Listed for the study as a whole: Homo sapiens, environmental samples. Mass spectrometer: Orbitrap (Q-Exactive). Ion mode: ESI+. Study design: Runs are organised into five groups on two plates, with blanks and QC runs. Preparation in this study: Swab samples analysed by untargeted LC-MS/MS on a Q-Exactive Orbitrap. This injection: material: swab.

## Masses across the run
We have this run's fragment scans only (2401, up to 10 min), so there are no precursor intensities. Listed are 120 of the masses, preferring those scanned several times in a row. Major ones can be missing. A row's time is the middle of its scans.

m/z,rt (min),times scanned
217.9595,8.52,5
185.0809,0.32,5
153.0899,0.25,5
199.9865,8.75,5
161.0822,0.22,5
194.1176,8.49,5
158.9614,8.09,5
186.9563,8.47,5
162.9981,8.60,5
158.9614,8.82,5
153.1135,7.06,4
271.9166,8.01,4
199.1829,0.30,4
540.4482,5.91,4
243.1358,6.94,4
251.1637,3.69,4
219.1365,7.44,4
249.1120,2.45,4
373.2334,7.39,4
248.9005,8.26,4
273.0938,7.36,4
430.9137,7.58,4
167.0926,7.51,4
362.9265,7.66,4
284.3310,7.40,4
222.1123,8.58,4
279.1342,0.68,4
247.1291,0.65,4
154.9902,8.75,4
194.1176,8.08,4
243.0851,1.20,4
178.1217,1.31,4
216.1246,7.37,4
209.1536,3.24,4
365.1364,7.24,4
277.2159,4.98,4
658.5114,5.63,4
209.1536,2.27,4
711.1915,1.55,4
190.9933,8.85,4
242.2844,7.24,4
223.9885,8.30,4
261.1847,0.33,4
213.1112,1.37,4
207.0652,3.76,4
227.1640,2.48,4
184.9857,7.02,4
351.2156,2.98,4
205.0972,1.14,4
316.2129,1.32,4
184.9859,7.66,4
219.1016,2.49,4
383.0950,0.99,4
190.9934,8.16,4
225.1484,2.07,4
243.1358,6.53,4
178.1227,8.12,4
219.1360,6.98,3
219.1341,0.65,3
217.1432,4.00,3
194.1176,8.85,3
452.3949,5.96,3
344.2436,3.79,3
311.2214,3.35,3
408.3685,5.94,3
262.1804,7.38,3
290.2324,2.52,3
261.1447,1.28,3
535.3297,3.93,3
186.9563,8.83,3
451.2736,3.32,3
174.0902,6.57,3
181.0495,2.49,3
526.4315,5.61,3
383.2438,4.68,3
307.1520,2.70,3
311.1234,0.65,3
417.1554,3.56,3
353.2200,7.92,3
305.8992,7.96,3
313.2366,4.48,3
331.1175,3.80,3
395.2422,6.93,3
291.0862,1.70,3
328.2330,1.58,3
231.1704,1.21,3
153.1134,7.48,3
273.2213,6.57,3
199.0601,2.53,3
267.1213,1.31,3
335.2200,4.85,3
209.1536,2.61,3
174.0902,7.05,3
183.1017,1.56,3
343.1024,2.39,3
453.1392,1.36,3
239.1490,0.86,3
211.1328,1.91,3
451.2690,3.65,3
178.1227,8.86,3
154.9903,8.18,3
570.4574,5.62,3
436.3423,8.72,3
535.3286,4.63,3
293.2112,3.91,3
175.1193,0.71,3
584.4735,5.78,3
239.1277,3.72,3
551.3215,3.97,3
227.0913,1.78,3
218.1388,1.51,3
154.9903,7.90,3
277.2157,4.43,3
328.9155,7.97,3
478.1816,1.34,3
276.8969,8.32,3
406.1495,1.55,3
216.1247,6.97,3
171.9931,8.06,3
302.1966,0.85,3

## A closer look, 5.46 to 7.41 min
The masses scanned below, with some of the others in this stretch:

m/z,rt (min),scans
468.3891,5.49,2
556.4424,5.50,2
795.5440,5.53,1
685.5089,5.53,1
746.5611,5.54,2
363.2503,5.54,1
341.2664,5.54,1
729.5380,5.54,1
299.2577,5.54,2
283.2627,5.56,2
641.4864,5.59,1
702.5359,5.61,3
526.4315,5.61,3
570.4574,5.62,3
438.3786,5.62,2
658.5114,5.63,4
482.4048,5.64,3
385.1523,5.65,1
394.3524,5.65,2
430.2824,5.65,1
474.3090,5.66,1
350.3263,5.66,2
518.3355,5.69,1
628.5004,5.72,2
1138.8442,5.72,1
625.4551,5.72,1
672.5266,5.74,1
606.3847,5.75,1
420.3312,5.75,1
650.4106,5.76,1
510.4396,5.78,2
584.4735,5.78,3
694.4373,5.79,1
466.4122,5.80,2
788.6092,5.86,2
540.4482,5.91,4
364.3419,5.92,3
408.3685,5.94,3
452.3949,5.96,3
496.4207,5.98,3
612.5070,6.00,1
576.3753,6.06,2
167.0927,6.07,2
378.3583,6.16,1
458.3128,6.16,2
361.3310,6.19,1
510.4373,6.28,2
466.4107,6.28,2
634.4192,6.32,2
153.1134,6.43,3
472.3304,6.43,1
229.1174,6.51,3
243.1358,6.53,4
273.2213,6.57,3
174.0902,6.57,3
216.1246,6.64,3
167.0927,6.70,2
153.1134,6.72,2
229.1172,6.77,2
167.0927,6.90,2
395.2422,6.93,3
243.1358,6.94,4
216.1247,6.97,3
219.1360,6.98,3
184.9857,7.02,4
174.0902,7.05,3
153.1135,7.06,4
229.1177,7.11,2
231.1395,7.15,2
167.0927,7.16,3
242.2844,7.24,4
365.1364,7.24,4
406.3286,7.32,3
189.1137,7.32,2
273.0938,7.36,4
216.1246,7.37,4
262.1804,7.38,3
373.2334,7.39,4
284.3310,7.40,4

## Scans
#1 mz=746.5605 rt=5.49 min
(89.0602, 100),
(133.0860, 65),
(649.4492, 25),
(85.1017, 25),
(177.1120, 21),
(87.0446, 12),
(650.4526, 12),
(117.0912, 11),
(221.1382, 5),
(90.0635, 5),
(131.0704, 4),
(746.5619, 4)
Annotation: Tentatively CCCCCCCCCCCCCOCCOCCOCCOCCOCCOCCOCCOCCOCCOCCOCCOCCO or a related isomer (C37H76O13, [M+NH4]+). Confidence 0.51.
Structure candidates for C37H76O13 [M+NH4]+, most likely first: CCCCCCCCCCCCCOCCOCCOCCOCCOCCOCCOCCOCCOCCOCCOCCOCCO 0.37 | CC(C)CCCCCCCCCCOCCOCCOCCOCCOCCOCCOCCOCCOCCOCCOCCOCCO 0.04 | something else 0.59
Peak formulas, by exact mass: 746.5619 = C37H80NO13+ precursor | 221.1382 = C10H21O5+ | 177.1120 = C8H17O4+ | 133.0860 = C6H13O3+ | 131.0704 = C6H11O3+ | 117.0912 = C6H13O2+ | 89.0602 = C4H9O2+ | 87.0446 = C4H7O2+ | 85.1017 = C6H13+

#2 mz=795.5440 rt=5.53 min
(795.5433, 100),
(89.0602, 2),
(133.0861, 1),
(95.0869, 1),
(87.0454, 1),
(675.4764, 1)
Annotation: Ion C39H80NaO14+, likely [M+Na]+ of C39H80O14; structure open. Confidence 0.78. Likely class: Organooxygen compounds. This ion alone may not settle the call.
Peak formulas, by exact mass: 795.5433 = C39H80NaO14+ precursor | 133.0861 = C6H13O3+ | 89.0602 = C4H9O2+

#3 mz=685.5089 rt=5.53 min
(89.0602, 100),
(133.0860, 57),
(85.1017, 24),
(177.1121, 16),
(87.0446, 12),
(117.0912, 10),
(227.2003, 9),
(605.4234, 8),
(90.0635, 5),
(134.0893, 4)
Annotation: Ion C35H73O12+, likely [M+H]+ of C35H72O12; structure open. Confidence 0.87. Likely class: Organooxygen compounds. A better scan would help confirm this.
Peak formulas, by exact mass: 605.4234 = C32H61O10+ | 227.2003 = C14H27O2+ | 177.1121 = C8H17O4+ | 133.0860 = C6H13O3+ | 117.0912 = C6H13O2+ | 89.0602 = C4H9O2+ | 87.0446 = C4H7O2+ | 85.1017 = C6H13+

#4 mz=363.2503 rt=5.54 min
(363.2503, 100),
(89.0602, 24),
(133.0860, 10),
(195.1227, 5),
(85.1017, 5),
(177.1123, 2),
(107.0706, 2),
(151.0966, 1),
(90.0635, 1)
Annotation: Ion C20H36NaO4+, likely [M+Na]+ of C20H36O4; structure open. Confidence 0.75.
Structure candidates for C20H36O4 [M+Na]+, most likely first: 1,4-dioxacyclodocosane-5,22-dione, O=C1CCCCCCCCCCCCCCCCC(=O)OCCO1 0.07 | something else 0.93
Peak formulas, by exact mass: 363.2503 = C20H36NaO4+ precursor | 151.0966 = C6H15O4+ | 107.0706 = C4H11O3+ | 85.1017 = C6H13+

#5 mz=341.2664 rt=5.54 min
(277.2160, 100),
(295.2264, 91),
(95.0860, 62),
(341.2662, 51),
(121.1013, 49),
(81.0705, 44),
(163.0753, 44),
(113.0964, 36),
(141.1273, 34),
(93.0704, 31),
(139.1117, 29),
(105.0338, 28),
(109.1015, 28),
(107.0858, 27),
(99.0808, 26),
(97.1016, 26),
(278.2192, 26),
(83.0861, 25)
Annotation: Low-mass fragments fit 121.1013 C9H13+, 113.0964 C7H13O+, 109.1015 C8H13+, 107.0858 C8H11+, 99.0808 C6H11O+, 97.1016 C7H13+, 95.0860 C7H11+, 93.0704 C7H9+, 83.0861 C6H11+, 81.0705 C6H9+.

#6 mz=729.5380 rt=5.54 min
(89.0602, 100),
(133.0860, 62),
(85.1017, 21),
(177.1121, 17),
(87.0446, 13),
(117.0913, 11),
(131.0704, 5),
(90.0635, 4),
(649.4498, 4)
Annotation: Ion C37H77O13+, likely [M+H]+ of C37H76O13; structure open. Confidence 0.88. Likely class: Organooxygen compounds. A better scan would help confirm this.
Structure candidates for C37H76O13 [M+H]+, most likely first: CCCCCCCCCCCCCOCCOCCOCCOCCOCCOCCOCCOCCOCCOCCOCCOCCO 0.29 | CC(C)CCCCCCCCCCOCCOCCOCCOCCOCCOCCOCCOCCOCCOCCOCCOCCO 0.05 | CCCCCCC(CCCCC)COCCOCCOCCOCCOCCOCCOCCOCCOCCOCCOCCOCCO 0.04 | CCCCCCCC(CCCCC)OCCOCCOCCOCCOCCOCCOCCOCCOCCOCCOCCOCCO 0.04 | something else 0.58
Peak formulas, by exact mass: 649.4498 = C34H65O11+ | 177.1121 = C8H17O4+ | 133.0860 = C6H13O3+ | 131.0704 = C6H11O3+ | 117.0913 = C6H13O2+ | 89.0602 = C4H9O2+ | 87.0446 = C4H7O2+ | 85.1017 = C6H13+

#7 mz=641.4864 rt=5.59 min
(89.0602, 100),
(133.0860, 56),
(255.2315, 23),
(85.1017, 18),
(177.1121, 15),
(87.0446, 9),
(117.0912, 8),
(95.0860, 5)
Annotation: Ion C33H69O11+, likely [M+H]+ of C33H68O11; structure open. Confidence 0.81. Likely class: Organooxygen compounds. A better scan would help confirm this.
Structure candidates for C33H68O11 [M+H]+, most likely first: C13-Alcohol-10-ethoxylate, CCCCCCCCCCCCCOCCOCCOCCOCCOCCOCCOCCOCCOCCOCCO 0.27 | something else 0.73
Peak formulas, by exact mass: 255.2315 = C16H31O2+ | 177.1121 = C8H17O4+ | 133.0860 = C6H13O3+ | 117.0912 = C6H13O2+ | 95.0860 = C7H11+ | 89.0602 = C4H9O2+ | 87.0446 = C4H7O2+ | 85.1017 = C6H13+

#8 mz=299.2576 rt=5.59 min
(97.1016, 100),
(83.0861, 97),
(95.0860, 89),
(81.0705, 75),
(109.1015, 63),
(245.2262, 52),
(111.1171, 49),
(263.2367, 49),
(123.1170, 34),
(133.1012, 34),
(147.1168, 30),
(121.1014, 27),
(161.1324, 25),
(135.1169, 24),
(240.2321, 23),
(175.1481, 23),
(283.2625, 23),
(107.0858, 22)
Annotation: Ion C18H35O3+, likely [M+H]+ of C18H34O3; structure open. Confidence 0.81.
Structure candidates for C18H34O3 [M+H]+, most likely first: FA 18:1+1O, CCCCCCCCC1OC1CCCCCCCC(=O)O 0.31 | 10-Oxooctadecanoic acid, CCCCCCCCC(=O)CCCCCCCCC(=O)O 0.05 | 12-Oxooctadecanoic acid, CCCCCCC(=O)CCCCCCCCCCC(=O)O 0.04 | something else 0.60
Peak formulas, by exact mass: 263.2367 = C18H31O+ (2 H2O lost) | 245.2262 = C18H29+ (3 H2O lost) | 161.1324 = C12H17+ | 147.1168 = C11H15+ | 135.1169 = C10H15+ | 133.1012 = C10H13+ | 123.1170 = C9H15+ | 121.1014 = C9H13+ | 111.1171 = C8H15+ | 109.1015 = C8H13+ | 107.0858 = C8H11+ | 97.1016 = C7H13+ | 95.0860 = C7H11+ | 83.0861 = C6H11+ | 81.0705 = C6H9+

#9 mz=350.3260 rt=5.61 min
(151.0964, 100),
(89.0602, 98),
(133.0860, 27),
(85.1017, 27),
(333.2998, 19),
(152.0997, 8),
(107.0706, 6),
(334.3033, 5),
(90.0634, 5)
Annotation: Tentatively 2-[2-(2-tridecoxyethoxy)ethoxy]ethanol, CCCCCCCCCCCCCOCCOCCOCCO or a related isomer (C19H40O4, [M+NH4]+). Confidence 0.56. Likely class: Organooxygen compounds.
Peak formulas, by exact mass: 333.2998 = C19H41O4+ (NH3 lost) | 151.0964 = C6H15O4+ | 107.0706 = C4H11O3+ | 85.1017 = C6H13+

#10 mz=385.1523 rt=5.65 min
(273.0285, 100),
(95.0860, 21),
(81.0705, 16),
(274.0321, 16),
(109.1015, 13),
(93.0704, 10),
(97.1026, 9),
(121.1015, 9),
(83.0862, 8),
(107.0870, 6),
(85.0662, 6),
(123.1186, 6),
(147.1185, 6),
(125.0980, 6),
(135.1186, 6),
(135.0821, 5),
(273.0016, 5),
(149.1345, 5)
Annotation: Low-mass fragments fit 121.1015 C9H13+, 109.1015 C8H13+, 95.0860 C7H11+, 93.0704 C7H9+, 83.0862 C6H11+, 81.0705 C6H9+. Tentative formulas, best first: C22H20F3N2O+ 0.23.

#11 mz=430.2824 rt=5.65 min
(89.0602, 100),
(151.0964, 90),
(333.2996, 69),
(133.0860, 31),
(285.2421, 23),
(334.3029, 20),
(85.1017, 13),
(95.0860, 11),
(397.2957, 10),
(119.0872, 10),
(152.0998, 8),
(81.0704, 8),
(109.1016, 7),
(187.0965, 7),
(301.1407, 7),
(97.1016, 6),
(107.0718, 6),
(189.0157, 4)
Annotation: Tentatively 2-[2-(2-tridecoxyethoxy)ethoxy]ethyl hydrogen sulfate, CCCCCCCCCCCCCOCCOCCOCCOS(=O)(=O)O or a related isomer (C19H40O7S, [M+NH4]+). Confidence 0.69. Likely class: Organic sulfuric acids and derivatives.
Peak formulas, by exact mass: 333.2996 = C19H41O4+ (H3NO3S lost) | 285.2421 = C17H33O3+ | 187.0965 = C9H15O4+ | 151.0964 = C6H15O4+ | 133.0860 = C6H13O3+ | 109.1016 = C8H13+ | 97.1016 = C7H13+ | 95.0860 = C7H11+ | 89.0602 = C4H9O2+ | 85.1017 = C6H13+ | 81.0704 = C6H9+

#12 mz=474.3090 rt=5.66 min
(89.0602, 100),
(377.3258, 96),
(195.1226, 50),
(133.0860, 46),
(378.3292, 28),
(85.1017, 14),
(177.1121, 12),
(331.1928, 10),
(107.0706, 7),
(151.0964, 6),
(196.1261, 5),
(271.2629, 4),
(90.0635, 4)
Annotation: Tentatively CCCCCCCCCCCCCOCCOCCOCCOCCOS(=O)(=O)O or a related isomer (C21H44O8S, [M+NH4]+). Confidence 0.62. Likely class: Organic sulfuric acids and derivatives.
Peak formulas, by exact mass: 377.3258 = C21H45O5+ (H3NO3S lost) | 271.2629 = C17H35O2+ | 195.1226 = C8H19O5+ | 177.1121 = C8H17O4+ | 151.0964 = C6H15O4+ | 133.0860 = C6H13O3+ | 107.0706 = C4H11O3+ | 89.0602 = C4H9O2+ | 85.1017 = C6H13+

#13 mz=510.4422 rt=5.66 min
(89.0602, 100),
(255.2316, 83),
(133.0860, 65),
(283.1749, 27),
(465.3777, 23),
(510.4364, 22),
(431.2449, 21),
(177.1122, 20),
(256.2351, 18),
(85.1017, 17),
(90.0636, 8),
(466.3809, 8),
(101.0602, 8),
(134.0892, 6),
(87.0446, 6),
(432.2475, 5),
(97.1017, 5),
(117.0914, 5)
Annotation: Low-mass fragments fit 133.0860 C6H13O3+, 101.0602 C5H9O2+, 97.1017 C7H13+, 89.0602 C4H9O2+, 87.0446 C4H7O2+, 85.1017 C6H13+. Often a marker: 133.0860 (polyethylene glycol unit), 89.0602 (polyethylene glycol unit); isomers are possible.

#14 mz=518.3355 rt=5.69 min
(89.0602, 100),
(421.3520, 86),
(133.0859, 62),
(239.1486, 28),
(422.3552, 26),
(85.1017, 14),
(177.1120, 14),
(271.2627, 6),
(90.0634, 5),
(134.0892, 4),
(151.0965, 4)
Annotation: Tentatively CCCCCCCCCCCCCOCCOCCOCCOCCOCCOS(=O)(=O)O or a related isomer (C23H48O9S, [M+NH4]+). Confidence 0.70. Likely class: Organic sulfuric acids and derivatives.
Peak formulas, by exact mass: 421.3520 = C23H49O6+ (H3NO3S lost) | 271.2627 = C17H35O2+ | 239.1486 = C10H23O6+ | 177.1120 = C8H17O4+ | 151.0965 = C6H15O4+ | 133.0859 = C6H13O3+ | 89.0602 = C4H9O2+ | 85.1017 = C6H13+

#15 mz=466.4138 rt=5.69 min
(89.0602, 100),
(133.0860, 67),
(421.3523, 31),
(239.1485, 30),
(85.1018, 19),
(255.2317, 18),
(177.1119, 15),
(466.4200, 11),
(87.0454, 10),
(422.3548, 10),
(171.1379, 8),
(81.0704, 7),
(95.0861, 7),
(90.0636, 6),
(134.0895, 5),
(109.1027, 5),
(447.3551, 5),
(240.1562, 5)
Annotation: Low-mass fragments fit 133.0860 C6H13O3+, 95.0861 C7H11+, 89.0602 C4H9O2+, 85.1018 C6H13+, 81.0704 C6H9+. Often a marker: 133.0860 (polyethylene glycol unit), 89.0602 (polyethylene glycol unit); isomers are possible.

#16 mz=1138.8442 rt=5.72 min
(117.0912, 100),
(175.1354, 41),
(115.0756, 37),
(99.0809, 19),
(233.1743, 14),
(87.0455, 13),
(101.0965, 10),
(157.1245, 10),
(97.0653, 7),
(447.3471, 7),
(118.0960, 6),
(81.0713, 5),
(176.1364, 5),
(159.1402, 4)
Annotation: Tentative composition C57H120NO20+. Confidence 0.82.
Peak formulas, by exact mass: 447.3471 = C28H47O4+ | 233.1743 = C12H25O4+ | 175.1354 = C12H17N+• | 117.0912 = C6H13O2+ | 115.0756 = C6H11O2+ | 101.0965 = C6H13O+ | 99.0809 = C6H11O+ | 97.0653 = C6H9O+

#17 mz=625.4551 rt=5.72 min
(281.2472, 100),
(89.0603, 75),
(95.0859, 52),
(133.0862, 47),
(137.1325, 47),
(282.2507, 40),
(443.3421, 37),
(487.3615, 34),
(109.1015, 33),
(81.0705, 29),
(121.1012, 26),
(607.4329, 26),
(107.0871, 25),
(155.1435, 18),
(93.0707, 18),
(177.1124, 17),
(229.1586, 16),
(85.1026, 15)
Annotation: Low-mass fragments fit 155.1435 C10H19O+, 137.1325 C10H17+, 133.0862 C6H13O3+, 121.1012 C9H13+, 109.1015 C8H13+, 95.0859 C7H11+, 93.0707 C7H9+, 89.0603 C4H9O2+, 81.0705 C6H9+. Often a marker: 133.0862 (polyethylene glycol unit), 89.0603 (polyethylene glycol unit); isomers are possible.

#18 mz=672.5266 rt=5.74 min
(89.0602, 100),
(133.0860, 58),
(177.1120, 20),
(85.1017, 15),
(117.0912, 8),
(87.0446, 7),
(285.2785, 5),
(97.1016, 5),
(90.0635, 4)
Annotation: Ion C34H74NO11+, likely [M+NH4]+ of C34H70O11; structure open. Confidence 0.89. Likely class: Organooxygen compounds.
Structure candidates for C34H70O11 [M+NH4]+, most likely first: CCCCCCCCCCCCCCOCCOCCOCCOCCOCCOCCOCCOCCOCCOCCO 0.28 | CCCCCCCCCCCCC(C)OCCOCCOCCOCCOCCOCCOCCOCCOCCOCCO (in silico) 0.05 | something else 0.67
Peak formulas, by exact mass: 285.2785 = C18H37O2+ | 177.1120 = C8H17O4+ | 133.0860 = C6H13O3+ | 117.0912 = C6H13O2+ | 97.1016 = C7H13+ | 89.0602 = C4H9O2+ | 87.0446 = C4H7O2+ | 85.1017 = C6H13+

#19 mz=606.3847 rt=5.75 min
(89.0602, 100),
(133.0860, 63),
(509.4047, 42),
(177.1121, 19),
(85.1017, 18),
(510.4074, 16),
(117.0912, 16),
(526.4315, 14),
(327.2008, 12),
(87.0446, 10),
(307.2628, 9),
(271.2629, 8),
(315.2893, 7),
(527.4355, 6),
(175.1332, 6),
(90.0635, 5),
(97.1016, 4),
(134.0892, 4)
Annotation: Ion C27H60NO11S+, likely [M+NH4]+ of C27H56O11S; structure open. Confidence 0.90. Likely class: Organic sulfuric acids and derivatives.
Structure candidates for C27H56O11S [M+NH4]+, most likely first: CCCCCCCCCCCCCOCCOCCOCCOCCOCCOCCOCCOS(=O)(=O)O 0.47 | something else 0.53
Peak formulas, by exact mass: 509.4047 = C27H57O8+ (H3NO3S lost) | 327.2008 = C14H31O8+ | 315.2893 = C19H39O3+ | 307.2628 = C20H35O2+ | 271.2629 = C17H35O2+ | 177.1121 = C8H17O4+ | 175.1332 = C9H19O3+ | 133.0860 = C6H13O3+ | 117.0912 = C6H13O2+ | 97.1016 = C7H13+ | 89.0602 = C4H9O2+ | 87.0446 = C4H7O2+ | 85.1017 = C6H13+

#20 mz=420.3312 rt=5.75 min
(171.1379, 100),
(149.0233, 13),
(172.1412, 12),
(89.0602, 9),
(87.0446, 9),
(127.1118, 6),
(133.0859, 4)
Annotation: Ion C22H46NO6+, likely [M+NH4]+ of C22H42O6; structure open. Confidence 0.86.
Structure candidates for C22H42O6 [M+NH4]+, most likely first: 2-[2-(2-octanoyloxyethoxy)ethoxy]ethyl octanoate, CCCCCCCC(=O)OCCOCCOCCOC(=O)CCCCCCC 0.18 | Triethylene glycol bis(2-ethylhexanoate), CCCCC(CC)C(=O)OCCOCCOCCOC(=O)C(CC)CCCC 0.05 | Span 40, CCCCCCCCCCCCCCCC(=O)OCC(O)C1OCC(O)C1O 0.04 | something else 0.73
Peak formulas, by exact mass: 171.1379 = C10H19O2+ | 127.1118 = C8H15O+ | 87.0446 = C4H7O2+

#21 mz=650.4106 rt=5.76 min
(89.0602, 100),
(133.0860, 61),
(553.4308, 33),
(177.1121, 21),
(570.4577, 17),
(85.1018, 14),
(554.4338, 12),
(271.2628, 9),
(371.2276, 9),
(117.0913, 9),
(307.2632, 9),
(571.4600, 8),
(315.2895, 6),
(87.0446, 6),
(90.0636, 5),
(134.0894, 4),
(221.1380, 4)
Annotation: Tentatively CCCCCCCCCCCCCOCCOCCOCCOCCOCCOCCOCCOCCOS(=O)(=O)O or a related isomer (C29H60O12S, [M+NH4]+). Confidence 0.51. Likely class: Organic sulfuric acids and derivatives.
Structure candidates for C29H60O12S [M+NH4]+, most likely first: CCCCCCCCCCCCCOCCOCCOCCOCCOCCOCCOCCOCCOS(=O)(=O)O 0.40 | something else 0.60
Peak formulas, by exact mass: 553.4308 = C29H61O9+ (H3NO3S lost) | 371.2276 = C16H35O9+ | 315.2895 = C19H39O3+ | 307.2632 = C20H35O2+ | 271.2628 = C17H35O2+ | 221.1380 = C10H21O5+ | 177.1121 = C8H17O4+ | 133.0860 = C6H13O3+ | 117.0913 = C6H13O2+ | 89.0602 = C4H9O2+ | 87.0446 = C4H7O2+ | 85.1018 = C6H13+

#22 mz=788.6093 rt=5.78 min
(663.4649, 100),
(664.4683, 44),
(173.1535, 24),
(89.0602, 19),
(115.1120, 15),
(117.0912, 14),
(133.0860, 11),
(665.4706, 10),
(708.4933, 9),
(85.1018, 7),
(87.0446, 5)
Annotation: Ion C40H86NO13+, likely [M+NH4]+ of C40H82O13; structure open. Some main peaks are unassigned, so the spectrum may be mixed.

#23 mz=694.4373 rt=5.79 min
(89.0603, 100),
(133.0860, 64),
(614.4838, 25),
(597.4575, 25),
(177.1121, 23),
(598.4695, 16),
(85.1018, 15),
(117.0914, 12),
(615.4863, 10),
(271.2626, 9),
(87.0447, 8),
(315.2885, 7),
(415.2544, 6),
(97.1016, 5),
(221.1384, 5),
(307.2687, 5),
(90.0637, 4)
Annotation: Tentatively CCCCCCCCCCCCCOCCOCCOCCOCCOCCOCCOCCOCCOCCOS(=O)(=O)O or a related isomer (C31H64O13S, [M+NH4]+). Confidence 0.50.
Structure candidates for C31H64O13S [M+NH4]+, most likely first: CCCCCCCCCCCCCOCCOCCOCCOCCOCCOCCOCCOCCOCCOS(=O)(=O)O 0.35 | something else 0.65
Peak formulas, by exact mass: 597.4575 = C31H65O10+ (H3NO3S lost) | 415.2544 = C18H39O10+ | 315.2885 = C19H39O3+ | 271.2626 = C17H35O2+ | 221.1384 = C10H21O5+ | 177.1121 = C8H17O4+ | 133.0860 = C6H13O3+ | 117.0914 = C6H13O2+ | 97.1016 = C7H13+ | 89.0603 = C4H9O2+ | 87.0447 = C4H7O2+ | 85.1018 = C6H13+

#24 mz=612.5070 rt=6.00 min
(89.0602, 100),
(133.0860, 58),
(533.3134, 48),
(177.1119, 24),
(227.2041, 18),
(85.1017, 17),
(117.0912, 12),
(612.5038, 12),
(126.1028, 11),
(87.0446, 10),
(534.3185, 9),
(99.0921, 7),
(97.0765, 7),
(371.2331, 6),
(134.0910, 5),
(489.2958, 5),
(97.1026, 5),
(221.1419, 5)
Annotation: Ion C32H70NO9+, likely [M+NH4]+ of C32H66O9; structure open. Confidence 0.98. Likely class: Organooxygen compounds.
Structure candidates for C32H66O9 [M+NH4]+, most likely first: CCCCCCCCCCCCCCCCOCCOCCOCCOCCOCCOCCOCCOCCO 0.43 | something else 0.57
Peak formulas, by exact mass: 612.5038 = C32H70NO9+ precursor | 117.0912 = C6H13O2+ | 87.0446 = C4H7O2+ | 85.1017 = C6H13+

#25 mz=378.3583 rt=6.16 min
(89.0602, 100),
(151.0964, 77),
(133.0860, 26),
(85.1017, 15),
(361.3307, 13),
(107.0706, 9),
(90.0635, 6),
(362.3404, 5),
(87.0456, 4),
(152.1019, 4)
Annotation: Tentatively 2-[2-(2-pentadecoxyethoxy)ethoxy]ethanol, CCCCCCCCCCCCCCCOCCOCCOCCO or a related isomer (C21H44O4, [M+NH4]+). Confidence 0.66.
Peak formulas, by exact mass: 361.3307 = C21H45O4+ (NH3 lost) | 151.0964 = C6H15O4+ | 107.0706 = C4H11O3+ | 85.1017 = C6H13+

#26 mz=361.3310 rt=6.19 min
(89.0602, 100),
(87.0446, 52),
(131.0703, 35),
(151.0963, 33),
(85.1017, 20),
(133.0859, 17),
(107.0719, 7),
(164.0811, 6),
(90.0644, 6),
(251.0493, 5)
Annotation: Comes out with scan 25, and together they fit one molecule, C21H44O4, as [M+NH4]+ there and [M+H]+ here. That would make the ion C21H45O4+.
Peak formulas, by exact mass: 151.0963 = C6H15O4+ | 131.0703 = C6H11O3+ | 87.0446 = C4H7O2+ | 85.1017 = C6H13+

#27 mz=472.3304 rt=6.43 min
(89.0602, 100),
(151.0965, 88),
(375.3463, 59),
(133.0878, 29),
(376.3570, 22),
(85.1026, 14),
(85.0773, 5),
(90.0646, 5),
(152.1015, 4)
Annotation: Composition C22H50NO7S+; not identified further. Confidence 0.98. Likely class: Organic sulfuric acids and derivatives.
Peak formulas, by exact mass: 375.3463 = C22H47O4+ (H3NO3S lost) | 151.0965 = C6H15O4+ | 89.0602 = C4H9O2+

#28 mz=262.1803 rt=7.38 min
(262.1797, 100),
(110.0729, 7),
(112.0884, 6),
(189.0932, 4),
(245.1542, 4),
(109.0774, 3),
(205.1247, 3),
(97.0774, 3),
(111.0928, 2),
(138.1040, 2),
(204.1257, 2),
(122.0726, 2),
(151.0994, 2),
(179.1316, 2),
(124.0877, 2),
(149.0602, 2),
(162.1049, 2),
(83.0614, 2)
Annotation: Composition C16H24NO2+; not identified further. Confidence 0.94.
Peak formulas, by exact mass: 262.1797 = C16H24NO2+ precursor | 245.1542 = C16H21O2+ (NH3 lost) | 162.1049 = C11H14O+• | 151.0994 = C9H13NO+• | 149.0602 = C9H9O2+ | 122.0726 = C8H10O+•

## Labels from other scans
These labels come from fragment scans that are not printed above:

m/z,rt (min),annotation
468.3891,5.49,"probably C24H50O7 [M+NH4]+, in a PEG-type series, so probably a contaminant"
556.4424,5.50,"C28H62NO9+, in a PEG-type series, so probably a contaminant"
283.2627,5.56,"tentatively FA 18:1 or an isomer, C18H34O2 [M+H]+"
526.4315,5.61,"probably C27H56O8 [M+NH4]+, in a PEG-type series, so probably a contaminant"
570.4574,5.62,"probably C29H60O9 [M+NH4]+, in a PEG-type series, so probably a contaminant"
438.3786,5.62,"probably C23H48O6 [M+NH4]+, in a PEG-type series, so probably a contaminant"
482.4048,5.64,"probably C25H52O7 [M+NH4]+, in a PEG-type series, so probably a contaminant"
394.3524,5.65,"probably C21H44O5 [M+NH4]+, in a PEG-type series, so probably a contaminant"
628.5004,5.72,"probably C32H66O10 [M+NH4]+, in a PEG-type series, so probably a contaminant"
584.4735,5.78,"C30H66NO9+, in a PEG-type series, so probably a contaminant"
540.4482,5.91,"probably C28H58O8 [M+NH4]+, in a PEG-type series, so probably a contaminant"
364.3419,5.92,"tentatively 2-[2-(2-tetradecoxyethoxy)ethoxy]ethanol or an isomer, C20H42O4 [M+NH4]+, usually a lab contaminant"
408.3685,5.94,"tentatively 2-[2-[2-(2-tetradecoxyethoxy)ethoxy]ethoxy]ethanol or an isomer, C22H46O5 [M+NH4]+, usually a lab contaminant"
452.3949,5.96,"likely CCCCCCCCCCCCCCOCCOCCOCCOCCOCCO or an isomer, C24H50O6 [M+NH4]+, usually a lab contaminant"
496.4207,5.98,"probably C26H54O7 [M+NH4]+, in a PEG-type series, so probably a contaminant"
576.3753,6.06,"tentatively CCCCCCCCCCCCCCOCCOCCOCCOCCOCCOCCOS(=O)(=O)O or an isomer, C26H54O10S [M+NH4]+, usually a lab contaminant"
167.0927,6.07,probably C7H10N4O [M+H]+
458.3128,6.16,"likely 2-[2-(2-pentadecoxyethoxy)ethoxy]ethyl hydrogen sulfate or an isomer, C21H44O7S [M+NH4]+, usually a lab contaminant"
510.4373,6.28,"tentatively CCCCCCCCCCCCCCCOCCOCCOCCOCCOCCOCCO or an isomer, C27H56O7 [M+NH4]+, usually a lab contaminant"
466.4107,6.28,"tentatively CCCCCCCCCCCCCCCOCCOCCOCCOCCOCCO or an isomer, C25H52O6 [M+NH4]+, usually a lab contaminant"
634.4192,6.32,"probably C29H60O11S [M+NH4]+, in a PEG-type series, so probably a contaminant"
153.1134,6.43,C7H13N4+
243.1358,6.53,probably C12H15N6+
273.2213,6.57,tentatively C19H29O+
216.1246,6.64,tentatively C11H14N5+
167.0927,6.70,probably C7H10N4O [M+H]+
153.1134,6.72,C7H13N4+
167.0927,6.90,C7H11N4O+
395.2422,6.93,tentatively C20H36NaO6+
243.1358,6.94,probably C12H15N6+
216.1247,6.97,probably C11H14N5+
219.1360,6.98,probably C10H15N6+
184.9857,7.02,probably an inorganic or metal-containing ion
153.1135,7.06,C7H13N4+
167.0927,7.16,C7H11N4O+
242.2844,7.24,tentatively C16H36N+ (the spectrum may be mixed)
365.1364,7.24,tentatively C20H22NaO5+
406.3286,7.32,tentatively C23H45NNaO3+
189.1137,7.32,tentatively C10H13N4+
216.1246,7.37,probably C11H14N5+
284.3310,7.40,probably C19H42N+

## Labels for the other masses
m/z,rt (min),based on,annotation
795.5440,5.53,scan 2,probably C39H80O14 [M+Na]+
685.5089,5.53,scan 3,probably C35H72O12 [M+H]+
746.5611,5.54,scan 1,"tentatively CCCCCCCCCCCCCOCCOCCOCCOCCOCCOCCOCCOCCOCCOCCOCCOCCO or an isomer, C37H76O13 [M+NH4]+, usually a lab contaminant"
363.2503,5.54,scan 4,probably C20H36O4 [M+Na]+
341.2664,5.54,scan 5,unlabelled
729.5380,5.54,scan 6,probably C37H76O13 [M+H]+
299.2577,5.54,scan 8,probably C18H34O3 [M+H]+
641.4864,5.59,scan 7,probably C33H68O11 [M+H]+
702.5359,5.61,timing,probably [M+NH4]+ of the molecule that gives 685.5089 (C35H72O12)
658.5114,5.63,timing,probably [M+NH4]+ of the molecule that gives 641.4864 (C33H68O11)
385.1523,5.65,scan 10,unlabelled
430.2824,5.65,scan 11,"tentatively 2-[2-(2-tridecoxyethoxy)ethoxy]ethyl hydrogen sulfate or an isomer, C19H40O7S [M+NH4]+, usually a lab contaminant"
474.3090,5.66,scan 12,"tentatively CCCCCCCCCCCCCOCCOCCOCCOCCOS(=O)(=O)O or an isomer, C21H44O8S [M+NH4]+, usually a lab contaminant"
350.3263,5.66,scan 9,"tentatively 2-[2-(2-tridecoxyethoxy)ethoxy]ethanol or an isomer, C19H40O4 [M+NH4]+, usually a lab contaminant"
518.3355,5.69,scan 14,"tentatively CCCCCCCCCCCCCOCCOCCOCCOCCOCCOS(=O)(=O)O or an isomer, C23H48O9S [M+NH4]+, usually a lab contaminant"
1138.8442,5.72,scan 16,tentatively C57H120NO20+
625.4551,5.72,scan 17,unlabelled
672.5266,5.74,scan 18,"probably C34H70O11 [M+NH4]+, in a PEG-type series, so probably a contaminant"
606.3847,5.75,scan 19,probably C27H56O11S [M+NH4]+
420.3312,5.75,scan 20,probably C22H42O6 [M+NH4]+
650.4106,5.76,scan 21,"tentatively CCCCCCCCCCCCCOCCOCCOCCOCCOCCOCCOCCOCCOS(=O)(=O)O or an isomer, C29H60O12S [M+NH4]+, usually a lab contaminant"
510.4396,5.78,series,"likely an ethoxylated polymer, one of a series 44.026 Da apart in neutral mass"
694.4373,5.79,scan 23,"tentatively CCCCCCCCCCCCCOCCOCCOCCOCCOCCOCCOCCOCCOCCOS(=O)(=O)O or an isomer, C31H64O13S [M+NH4]+, usually a lab contaminant"
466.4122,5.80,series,"likely an ethoxylated polymer, one of a series 44.026 Da apart in neutral mass"
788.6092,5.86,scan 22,probably C40H82O13 [M+NH4]+ (the spectrum may be mixed)
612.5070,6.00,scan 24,probably C32H66O9 [M+NH4]+
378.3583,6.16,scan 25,"tentatively 2-[2-(2-pentadecoxyethoxy)ethoxy]ethanol or an isomer, C21H44O4 [M+NH4]+, usually a lab contaminant"
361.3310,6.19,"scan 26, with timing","probably [M+H]+ of the molecule that gives 378.3583 (tentatively 2-[2-(2-pentadecoxyethoxy)ethoxy]ethanol or an isomer), usually a lab contaminant"
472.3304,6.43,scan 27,C22H50NO7S+
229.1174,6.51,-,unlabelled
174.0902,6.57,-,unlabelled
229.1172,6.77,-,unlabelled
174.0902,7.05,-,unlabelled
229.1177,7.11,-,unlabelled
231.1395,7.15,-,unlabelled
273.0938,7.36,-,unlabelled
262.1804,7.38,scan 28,C16H24NO2+
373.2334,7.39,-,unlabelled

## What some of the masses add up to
- At 5.53 min, 2 masses probably come from one molecule, C35H72O12: 685.5089 [M+H]+ and 702.5359 [M+NH4]+.
- At 5.59 min, 2 masses probably come from one molecule, C33H68O11: 641.4864 [M+H]+ and 658.5114 [M+NH4]+.
- At 6.16 min, 2 masses probably come from one molecule, tentatively 2-[2-(2-pentadecoxyethoxy)ethoxy]ethanol or an isomer (C21H44O4), usually a lab contaminant: 378.3583 [M+NH4]+ and 361.3310 [M+H]+.